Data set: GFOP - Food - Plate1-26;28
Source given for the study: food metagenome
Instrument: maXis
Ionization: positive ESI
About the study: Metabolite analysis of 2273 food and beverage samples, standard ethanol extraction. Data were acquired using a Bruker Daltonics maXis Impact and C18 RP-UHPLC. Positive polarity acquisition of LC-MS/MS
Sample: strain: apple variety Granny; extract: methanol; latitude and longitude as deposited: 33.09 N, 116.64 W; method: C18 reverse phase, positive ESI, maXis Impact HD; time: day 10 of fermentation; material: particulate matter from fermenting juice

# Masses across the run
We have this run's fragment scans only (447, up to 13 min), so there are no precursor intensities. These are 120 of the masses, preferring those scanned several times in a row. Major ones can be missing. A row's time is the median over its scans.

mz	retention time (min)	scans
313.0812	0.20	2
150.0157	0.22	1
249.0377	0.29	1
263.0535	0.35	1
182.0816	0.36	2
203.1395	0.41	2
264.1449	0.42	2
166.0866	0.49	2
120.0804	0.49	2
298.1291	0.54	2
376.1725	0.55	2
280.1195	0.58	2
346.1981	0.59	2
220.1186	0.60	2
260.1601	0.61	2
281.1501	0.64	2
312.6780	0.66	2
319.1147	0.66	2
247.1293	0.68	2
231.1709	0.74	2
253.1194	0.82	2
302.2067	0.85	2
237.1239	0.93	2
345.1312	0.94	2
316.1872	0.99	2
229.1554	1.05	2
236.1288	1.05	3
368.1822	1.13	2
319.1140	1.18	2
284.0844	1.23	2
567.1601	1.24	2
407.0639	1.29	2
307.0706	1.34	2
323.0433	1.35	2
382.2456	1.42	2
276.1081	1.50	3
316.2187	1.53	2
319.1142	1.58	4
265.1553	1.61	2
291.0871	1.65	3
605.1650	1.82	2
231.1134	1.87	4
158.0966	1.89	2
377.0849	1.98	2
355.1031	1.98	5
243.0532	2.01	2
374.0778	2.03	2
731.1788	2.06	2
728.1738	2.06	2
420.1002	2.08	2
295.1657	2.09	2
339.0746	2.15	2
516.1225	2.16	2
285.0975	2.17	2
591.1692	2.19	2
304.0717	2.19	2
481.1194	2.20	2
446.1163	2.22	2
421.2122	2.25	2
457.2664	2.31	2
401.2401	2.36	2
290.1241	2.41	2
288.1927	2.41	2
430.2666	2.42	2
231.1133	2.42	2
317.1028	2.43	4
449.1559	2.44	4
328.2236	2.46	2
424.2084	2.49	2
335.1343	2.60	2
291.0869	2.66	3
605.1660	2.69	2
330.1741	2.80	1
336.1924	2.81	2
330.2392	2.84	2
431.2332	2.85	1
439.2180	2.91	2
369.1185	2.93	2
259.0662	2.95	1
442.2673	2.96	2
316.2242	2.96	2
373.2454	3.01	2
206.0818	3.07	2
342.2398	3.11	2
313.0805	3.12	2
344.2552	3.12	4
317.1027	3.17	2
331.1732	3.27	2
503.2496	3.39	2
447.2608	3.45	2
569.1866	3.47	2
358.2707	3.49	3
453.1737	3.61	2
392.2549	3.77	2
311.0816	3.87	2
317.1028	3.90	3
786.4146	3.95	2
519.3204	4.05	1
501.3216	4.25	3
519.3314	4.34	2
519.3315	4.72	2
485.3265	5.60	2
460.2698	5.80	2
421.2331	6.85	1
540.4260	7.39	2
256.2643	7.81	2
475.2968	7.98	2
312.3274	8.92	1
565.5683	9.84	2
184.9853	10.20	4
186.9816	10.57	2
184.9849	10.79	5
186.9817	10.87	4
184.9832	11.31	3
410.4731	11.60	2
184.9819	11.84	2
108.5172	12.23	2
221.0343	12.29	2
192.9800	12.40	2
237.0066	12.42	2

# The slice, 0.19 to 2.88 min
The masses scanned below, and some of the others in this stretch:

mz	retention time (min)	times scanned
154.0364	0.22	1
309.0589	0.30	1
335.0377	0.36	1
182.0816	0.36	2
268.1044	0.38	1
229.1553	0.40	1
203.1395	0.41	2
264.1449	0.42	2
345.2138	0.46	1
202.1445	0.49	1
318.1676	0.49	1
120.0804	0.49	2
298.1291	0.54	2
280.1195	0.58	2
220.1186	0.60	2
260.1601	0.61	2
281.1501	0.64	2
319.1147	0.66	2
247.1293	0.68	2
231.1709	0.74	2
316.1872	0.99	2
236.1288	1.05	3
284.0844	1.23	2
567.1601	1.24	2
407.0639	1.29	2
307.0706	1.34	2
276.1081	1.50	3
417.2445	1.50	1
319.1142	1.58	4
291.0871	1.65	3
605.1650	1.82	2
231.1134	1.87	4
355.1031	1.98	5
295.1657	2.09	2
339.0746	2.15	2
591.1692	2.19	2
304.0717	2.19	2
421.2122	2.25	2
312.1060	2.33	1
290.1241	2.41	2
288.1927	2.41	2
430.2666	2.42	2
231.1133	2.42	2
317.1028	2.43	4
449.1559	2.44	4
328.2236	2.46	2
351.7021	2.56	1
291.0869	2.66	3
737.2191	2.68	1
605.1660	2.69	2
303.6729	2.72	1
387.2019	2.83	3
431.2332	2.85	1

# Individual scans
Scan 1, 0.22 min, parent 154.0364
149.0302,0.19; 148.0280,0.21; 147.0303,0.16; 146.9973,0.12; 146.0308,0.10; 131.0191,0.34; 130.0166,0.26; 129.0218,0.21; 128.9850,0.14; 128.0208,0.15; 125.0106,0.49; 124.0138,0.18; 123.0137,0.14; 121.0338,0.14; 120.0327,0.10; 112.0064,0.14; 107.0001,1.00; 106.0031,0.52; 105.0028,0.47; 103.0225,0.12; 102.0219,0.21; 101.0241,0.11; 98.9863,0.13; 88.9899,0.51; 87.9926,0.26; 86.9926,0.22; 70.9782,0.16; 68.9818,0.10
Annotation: No confident match or formula.

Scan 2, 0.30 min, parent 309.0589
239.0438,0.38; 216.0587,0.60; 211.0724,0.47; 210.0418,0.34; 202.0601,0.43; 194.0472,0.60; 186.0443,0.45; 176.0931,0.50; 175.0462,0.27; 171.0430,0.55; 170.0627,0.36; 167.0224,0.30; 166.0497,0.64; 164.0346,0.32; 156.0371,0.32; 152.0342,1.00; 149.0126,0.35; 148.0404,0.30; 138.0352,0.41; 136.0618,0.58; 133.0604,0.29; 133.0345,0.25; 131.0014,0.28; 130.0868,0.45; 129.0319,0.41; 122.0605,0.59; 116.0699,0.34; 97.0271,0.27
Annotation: Low-mass fragments fit 136.0618 C5H6N5+, 130.0868 C6H12NO2+, 122.0605 C7H8NO+, 116.0699 C5H10NO2+. Possible markers: 136.0618 (protonated adenine).

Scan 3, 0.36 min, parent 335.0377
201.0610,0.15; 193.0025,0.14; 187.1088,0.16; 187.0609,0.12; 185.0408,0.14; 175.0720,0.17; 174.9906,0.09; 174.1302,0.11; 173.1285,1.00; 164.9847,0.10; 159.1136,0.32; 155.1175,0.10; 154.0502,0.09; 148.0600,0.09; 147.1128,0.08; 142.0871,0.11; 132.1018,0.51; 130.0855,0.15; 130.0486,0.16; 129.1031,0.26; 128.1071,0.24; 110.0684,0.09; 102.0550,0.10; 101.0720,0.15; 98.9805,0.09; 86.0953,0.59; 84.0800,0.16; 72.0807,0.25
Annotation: Low-mass fragments fit 154.0502 C7H8NO3+, 132.1018 C6H14NO2+, 128.1071 C7H14NO+, 102.0550 C4H8NO2+, 72.0807 C4H10N+.

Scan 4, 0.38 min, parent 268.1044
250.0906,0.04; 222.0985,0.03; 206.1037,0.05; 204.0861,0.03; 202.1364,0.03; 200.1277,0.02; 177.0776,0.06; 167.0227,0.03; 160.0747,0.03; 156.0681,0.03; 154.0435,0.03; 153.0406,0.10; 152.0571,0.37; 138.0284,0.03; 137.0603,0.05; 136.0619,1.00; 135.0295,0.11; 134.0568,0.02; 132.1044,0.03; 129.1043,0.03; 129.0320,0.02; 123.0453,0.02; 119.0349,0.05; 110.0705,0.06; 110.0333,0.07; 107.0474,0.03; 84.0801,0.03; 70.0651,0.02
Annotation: Likely Adenosine, Nc1ncnc2c1ncn2C1OC(CO)C(O)C1O or a close isomer (C10H13N5O4, [M+H]+). (p = 0.82).
Fragment ions: 110.0705 = C5H8N3+; 119.0349 = C5H3N4+; 135.0295 = C5H3N4O+; 136.0619 = C5H6N5+; 152.0571 = C5H6N5O+; 153.0406 = C5H5N4O2+; 177.0776 = C8H9N4O+; 206.1037 = C9H12N5O+
Structure candidates for C10H13N5O4 [M+H]+, most likely first: 48% Adenosine, Nc1ncnc2c1ncn2C1OC(CO)C(O)C1O; 11% Nc1nncc2c1ncn2C1(O)C(O)COC1CO; 41% not listed

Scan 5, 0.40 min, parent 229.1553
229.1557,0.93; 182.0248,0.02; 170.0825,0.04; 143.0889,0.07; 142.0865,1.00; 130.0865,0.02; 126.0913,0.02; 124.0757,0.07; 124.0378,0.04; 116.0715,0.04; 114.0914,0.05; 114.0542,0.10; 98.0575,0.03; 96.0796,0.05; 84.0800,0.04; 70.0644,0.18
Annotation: [M]+ of C11H21N2O3; best candidate, uncertain: Tmap, CC(C(=O)N1CCCC1C(=O)[O-])[N+](C)(C)C. (p = 0.66).
Fragment ions: 70.0644 = C4H8N+; 84.0800 = C5H10N+; 114.0542 = C5H8NO2+; 114.0914 = C6H12NO+; 116.0715 = C5H10NO2+; 124.0757 = C7H10NO+; 142.0865 = C7H12NO2+; 229.1557 = C11H21N2O3+ precursor
Structure candidates, most likely first: 66% Tmap, CC(C(=O)N1CCCC1C(=O)[O-])[N+](C)(C)C as [M]+; 3% C[N+](C)(C)CCC(=O)N1CCCC1C(=O)O as [M]+ (in silico); 31% not listed

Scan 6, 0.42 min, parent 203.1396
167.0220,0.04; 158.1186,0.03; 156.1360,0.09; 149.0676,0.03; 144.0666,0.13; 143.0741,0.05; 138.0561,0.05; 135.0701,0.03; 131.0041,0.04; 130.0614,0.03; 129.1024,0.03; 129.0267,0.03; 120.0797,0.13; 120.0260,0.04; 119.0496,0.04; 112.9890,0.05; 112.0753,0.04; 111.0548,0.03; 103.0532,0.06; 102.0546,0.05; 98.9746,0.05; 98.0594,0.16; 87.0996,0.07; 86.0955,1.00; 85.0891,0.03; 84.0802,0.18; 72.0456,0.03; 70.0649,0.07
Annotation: C9H19N2O3+; most likely C9H18N2O3 as [M+H]+. No structure assigned. (p = 0.81).
Fragment ions: 70.0649 = C4H8N+; 84.0802 = C5H10N+; 86.0955 = C5H12N+; 98.0594 = C5H8NO+; 102.0546 = C4H8NO2+
Structure candidates for C9H18N2O3 [M+H]+, most likely first: 14% Leu-ala, CC(C)CC(N)C(=O)NC(C)C(=O)O; 4% Ala-Ile, CCC(C)C(NC(=O)C(C)N)C(=O)O; 82% not listed

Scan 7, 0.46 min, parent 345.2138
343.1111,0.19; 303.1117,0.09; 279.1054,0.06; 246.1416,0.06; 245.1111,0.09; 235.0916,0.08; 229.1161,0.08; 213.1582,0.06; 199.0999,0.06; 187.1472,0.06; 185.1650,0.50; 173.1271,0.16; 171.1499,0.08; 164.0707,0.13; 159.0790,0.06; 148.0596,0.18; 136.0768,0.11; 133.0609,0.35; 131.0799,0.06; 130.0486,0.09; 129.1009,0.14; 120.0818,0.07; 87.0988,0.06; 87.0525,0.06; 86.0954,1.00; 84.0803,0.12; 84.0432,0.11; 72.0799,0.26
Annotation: C15H29N4O5+; most likely C15H28N4O5 as [M+H]+. No structure assigned. (p = 0.92). Class: Polypeptides. This scan alone may not settle the call.
Fragment ions: 72.0799 = C4H10N+; 84.0803 = C5H10N+; 133.0609 = C4H9N2O3+; 148.0596 = C5H10NO4+; 164.0707 = C9H10NO2+; 171.1499 = C9H19N2O+; 185.1650 = C10H21N2O+

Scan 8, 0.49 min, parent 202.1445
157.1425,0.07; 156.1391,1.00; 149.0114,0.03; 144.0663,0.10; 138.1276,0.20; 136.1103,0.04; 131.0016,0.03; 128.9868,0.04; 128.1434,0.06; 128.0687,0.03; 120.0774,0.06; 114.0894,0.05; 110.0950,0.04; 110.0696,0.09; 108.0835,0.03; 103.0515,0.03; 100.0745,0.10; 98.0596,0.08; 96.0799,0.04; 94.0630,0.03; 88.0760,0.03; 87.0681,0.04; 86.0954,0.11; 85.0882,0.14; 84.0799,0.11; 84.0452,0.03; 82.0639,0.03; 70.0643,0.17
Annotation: C10H20NO3+; most likely C10H19NO3 as [M+H]+. No structure assigned. This scan alone may not settle the call. (p = 0.92).
Fragment ions: 70.0643 = C4H8N+; 84.0799 = C5H10N+; 96.0799 = C6H10N+; 98.0596 = C5H8NO+; 128.1434 = C8H18N+; 138.1276 = C9H16N+; 144.0663 = C6H10NO3+; 156.1391 = C9H18NO+
Structure candidates for C10H19NO3 [M+H]+, most likely first: 8% CC(=O)C(C)NC(CC(C)C)C(=O)O (in silico); 3% 4-methyl-2-(2-oxobutylamino)pentanoic acid, CCC(=O)CNC(CC(C)C)C(=O)O; 89% not listed

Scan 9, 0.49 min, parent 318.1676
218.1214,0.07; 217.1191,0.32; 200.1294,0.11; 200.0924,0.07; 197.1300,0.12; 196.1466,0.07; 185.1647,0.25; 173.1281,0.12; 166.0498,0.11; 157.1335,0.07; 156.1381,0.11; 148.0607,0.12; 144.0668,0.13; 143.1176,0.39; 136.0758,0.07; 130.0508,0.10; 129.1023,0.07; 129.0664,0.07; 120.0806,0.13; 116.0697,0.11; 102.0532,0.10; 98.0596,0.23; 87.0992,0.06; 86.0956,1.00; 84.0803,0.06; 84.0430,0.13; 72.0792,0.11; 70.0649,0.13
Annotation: C13H24N3O6+; most likely C13H23N3O6 as [M+H]+. No structure assigned. This scan alone may not settle the call. (p = 0.72).
Fragment ions: 70.0649 = C4H8N+; 84.0803 = C5H10N+; 86.0956 = C5H12N+; 98.0596 = C5H8NO+; 116.0697 = C5H10NO2+; 120.0806 = C8H10N+; 129.0664 = C5H9N2O2+; 129.1023 = C6H13N2O+; 130.0508 = C5H8NO3+; 136.0758 = C8H10NO+; 143.1176 = C7H15N2O+; 148.0607 = C5H10NO4+; 156.1381 = C9H18NO+; 157.1335 = C8H17N2O+; 166.0498 = C8H8NO3+; 173.1281 = C8H17N2O2+; 185.1647 = C10H21N2O+; 200.0924 = C9H14NO4+; 217.1191 = C9H17N2O4+
Structure candidates for C13H23N3O6 [M+H]+, most likely first: 12% Gly-Ile-Glu, CCC(C)C(NC(=O)CN)C(=O)NC(CCC(=O)O)C(=O)O; 10% Gly-Leu-Glu, CC(C)CC(NC(=O)CN)C(=O)NC(CCC(=O)O)C(=O)O; 8% Leu-Gly-Glu, CC(C)CC(N)C(=O)NCC(=O)NC(CCC(=O)O)C(=O)O; 3% CCC(C)C(NC(=O)CN)C(=O)NC(C(=O)O)C(C)C(=O)O (in silico); 67% not listed

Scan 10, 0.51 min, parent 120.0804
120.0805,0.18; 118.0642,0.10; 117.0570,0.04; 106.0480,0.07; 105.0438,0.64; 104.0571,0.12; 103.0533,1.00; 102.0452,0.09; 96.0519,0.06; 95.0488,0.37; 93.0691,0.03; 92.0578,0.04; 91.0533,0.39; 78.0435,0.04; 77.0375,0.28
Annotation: Composition C8H10N+; not identified further. This scan alone may not settle the call.

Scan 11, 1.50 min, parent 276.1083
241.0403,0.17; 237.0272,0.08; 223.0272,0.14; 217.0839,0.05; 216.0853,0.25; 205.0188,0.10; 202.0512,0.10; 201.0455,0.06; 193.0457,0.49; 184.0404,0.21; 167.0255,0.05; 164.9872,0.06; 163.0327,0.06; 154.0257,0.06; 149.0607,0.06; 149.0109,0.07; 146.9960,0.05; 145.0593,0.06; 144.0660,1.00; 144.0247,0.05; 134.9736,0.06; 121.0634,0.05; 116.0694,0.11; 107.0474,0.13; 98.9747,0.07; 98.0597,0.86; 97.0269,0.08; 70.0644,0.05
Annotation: Precursor loses C2H4O2 to 216.0853, C5H8O4 to 144.0660. Low-mass fragments fit 144.0660 C6H10NO3+, 98.0597 C5H8NO+.

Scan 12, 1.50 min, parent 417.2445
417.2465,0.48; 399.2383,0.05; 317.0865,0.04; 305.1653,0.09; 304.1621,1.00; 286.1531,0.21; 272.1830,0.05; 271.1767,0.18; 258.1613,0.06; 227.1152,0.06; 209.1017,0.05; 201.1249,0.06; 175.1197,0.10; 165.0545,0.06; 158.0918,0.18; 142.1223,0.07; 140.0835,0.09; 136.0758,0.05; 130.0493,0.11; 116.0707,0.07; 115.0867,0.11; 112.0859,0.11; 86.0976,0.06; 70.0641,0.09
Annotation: Tentative composition C17H33N6O6+. (p = 0.76).
Fragment ions: 112.0859 = C5H10N3+; 115.0867 = C5H11N2O+; 116.0707 = C5H10NO2+; 130.0493 = C5H8NO3+; 136.0758 = C8H10NO+; 142.1223 = C8H16NO+; 158.0918 = C6H12N3O2+; 165.0545 = C9H9O3+; 175.1197 = C6H15N4O2+; 209.1017 = C8H17O6+; 271.1767 = C12H23N4O3+; 304.1621 = C11H22N5O5+; 417.2465 = C17H33N6O6+ precursor

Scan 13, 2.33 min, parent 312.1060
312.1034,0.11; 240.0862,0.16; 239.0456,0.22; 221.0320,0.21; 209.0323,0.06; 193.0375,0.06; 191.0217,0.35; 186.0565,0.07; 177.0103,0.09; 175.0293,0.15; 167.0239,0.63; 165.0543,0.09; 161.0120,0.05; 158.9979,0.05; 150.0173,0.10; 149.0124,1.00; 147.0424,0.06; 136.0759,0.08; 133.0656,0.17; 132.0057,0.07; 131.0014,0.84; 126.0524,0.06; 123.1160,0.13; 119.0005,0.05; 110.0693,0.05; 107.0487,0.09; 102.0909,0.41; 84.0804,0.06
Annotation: Composition C12H19NNaO7+; not identified further. Another ion of the same compound would help confirm this. Some main peaks are unassigned, so the spectrum may be mixed.

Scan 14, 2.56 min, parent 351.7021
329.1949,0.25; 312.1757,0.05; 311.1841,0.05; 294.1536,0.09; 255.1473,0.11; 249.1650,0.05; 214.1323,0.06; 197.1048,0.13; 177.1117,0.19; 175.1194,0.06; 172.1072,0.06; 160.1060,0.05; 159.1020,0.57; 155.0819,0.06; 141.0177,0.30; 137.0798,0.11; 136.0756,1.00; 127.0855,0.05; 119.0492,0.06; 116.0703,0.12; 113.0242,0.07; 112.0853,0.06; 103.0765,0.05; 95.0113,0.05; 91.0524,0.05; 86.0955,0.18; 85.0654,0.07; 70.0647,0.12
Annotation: Low-mass fragments fit 136.0756 C8H10NO+, 116.0703 C5H10NO2+, 85.0654 C5H9O+, 70.0647 C4H8N+. Possible markers: 136.0756 (tyrosine immonium).

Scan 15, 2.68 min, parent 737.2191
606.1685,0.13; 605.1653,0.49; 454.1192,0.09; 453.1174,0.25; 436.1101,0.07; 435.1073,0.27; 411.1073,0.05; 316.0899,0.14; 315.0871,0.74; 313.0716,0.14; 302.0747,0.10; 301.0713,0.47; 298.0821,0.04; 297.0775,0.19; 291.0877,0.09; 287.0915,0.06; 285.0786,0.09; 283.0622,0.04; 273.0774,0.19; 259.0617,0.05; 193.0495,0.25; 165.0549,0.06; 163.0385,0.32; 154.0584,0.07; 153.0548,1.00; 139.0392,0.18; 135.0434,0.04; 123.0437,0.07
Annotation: Low-mass fragments fit 153.0548 C8H9O3+, 139.0392 C7H7O3+, 123.0437 C7H7O2+.

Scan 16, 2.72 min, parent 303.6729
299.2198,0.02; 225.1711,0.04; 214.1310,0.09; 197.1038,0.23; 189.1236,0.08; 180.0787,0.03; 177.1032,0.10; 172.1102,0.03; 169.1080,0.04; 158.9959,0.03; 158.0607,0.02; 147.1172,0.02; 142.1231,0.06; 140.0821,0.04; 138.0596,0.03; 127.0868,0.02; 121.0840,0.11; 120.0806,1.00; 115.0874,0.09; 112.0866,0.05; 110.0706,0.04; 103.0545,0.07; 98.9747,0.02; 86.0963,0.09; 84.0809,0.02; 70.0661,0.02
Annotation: Low-mass fragments fit 103.0545 C8H7+, 86.0963 C5H12N+.

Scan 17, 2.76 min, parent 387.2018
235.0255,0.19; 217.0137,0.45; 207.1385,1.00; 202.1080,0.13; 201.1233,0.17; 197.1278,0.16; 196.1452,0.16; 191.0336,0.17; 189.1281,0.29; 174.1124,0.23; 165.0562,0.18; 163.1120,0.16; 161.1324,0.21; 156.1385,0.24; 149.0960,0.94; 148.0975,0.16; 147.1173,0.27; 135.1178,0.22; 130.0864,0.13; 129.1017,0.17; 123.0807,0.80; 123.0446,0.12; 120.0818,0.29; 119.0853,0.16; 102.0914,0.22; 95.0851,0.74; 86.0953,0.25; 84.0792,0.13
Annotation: Precursor loses C6H12O6 to 207.1385. Low-mass fragments fit 174.1124 C8H16NO3+, 163.1120 C11H15O+, 161.1324 C12H17+, 156.1385 C9H18NO+, 149.0960 C10H13O+, 147.1173 C11H15+, 130.0864 C6H12NO2+, 123.0807 C8H11O+, 123.0446 C7H7O2+, 119.0853 C9H11+, 102.0914 C5H12NO+, 95.0851 C7H11+.

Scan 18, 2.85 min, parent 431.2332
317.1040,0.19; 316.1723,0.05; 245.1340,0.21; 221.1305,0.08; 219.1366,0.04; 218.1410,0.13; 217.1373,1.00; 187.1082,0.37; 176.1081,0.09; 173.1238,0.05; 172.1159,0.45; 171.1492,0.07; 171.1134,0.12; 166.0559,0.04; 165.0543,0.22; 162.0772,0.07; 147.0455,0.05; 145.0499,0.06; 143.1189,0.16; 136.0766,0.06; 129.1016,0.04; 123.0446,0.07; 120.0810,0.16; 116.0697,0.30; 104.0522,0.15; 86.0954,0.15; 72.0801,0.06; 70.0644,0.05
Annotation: Low-mass fragments fit 171.1492 C9H19N2O+, 162.0772 C7H8N5+, 123.0446 C7H7O2+, 120.0810 C8H10N+, 72.0801 C4H10N+. Possible markers: 120.0810 (phenylalanine immonium).

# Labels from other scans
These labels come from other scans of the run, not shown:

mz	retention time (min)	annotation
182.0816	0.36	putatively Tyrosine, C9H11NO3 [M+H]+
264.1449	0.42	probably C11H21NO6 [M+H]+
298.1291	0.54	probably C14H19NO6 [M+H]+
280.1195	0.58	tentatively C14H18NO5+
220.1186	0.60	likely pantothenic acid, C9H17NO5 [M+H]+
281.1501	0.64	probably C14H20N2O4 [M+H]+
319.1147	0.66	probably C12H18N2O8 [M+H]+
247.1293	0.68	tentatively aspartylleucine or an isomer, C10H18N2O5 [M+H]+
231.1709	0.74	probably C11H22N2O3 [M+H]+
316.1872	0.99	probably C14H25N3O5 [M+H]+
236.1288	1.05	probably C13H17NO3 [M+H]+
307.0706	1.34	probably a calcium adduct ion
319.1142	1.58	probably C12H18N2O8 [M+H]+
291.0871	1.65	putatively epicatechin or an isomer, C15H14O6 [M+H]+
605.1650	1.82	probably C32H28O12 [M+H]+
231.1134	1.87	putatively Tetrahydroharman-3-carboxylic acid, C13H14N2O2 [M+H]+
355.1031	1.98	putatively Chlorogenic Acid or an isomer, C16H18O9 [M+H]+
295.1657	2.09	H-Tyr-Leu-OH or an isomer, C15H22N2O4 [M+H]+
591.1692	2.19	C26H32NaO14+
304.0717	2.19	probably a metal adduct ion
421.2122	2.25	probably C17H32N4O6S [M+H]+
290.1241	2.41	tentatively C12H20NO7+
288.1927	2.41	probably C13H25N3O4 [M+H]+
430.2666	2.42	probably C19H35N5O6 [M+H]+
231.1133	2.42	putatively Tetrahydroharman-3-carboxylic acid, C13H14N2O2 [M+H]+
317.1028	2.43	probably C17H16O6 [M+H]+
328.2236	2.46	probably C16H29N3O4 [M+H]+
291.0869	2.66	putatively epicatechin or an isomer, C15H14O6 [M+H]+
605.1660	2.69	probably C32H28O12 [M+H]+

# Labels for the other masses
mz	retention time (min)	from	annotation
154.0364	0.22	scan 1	no label
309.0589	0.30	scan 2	no label
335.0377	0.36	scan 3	no label
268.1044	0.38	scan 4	likely Adenosine or an isomer, C10H13N5O4 [M+H]+
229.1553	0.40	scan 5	tentatively Tmap, C11H21N2O3 [M]+
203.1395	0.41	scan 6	probably C9H18N2O3 [M+H]+
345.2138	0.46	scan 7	probably C15H28N4O5 [M+H]+
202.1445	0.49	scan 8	probably C10H19NO3 [M+H]+
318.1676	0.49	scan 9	probably C13H23N3O6 [M+H]+
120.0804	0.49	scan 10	probably C8H10N+
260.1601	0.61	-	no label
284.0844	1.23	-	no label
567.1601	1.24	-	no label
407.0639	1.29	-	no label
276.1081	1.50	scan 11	no label
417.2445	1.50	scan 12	tentatively C17H33N6O6+
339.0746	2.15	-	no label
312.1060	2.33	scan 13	probably C12H19NNaO7+ (the spectrum may be mixed)
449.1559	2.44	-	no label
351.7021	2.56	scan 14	no label
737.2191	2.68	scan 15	no label
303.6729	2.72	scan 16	no label
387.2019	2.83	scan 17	no label
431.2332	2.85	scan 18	no label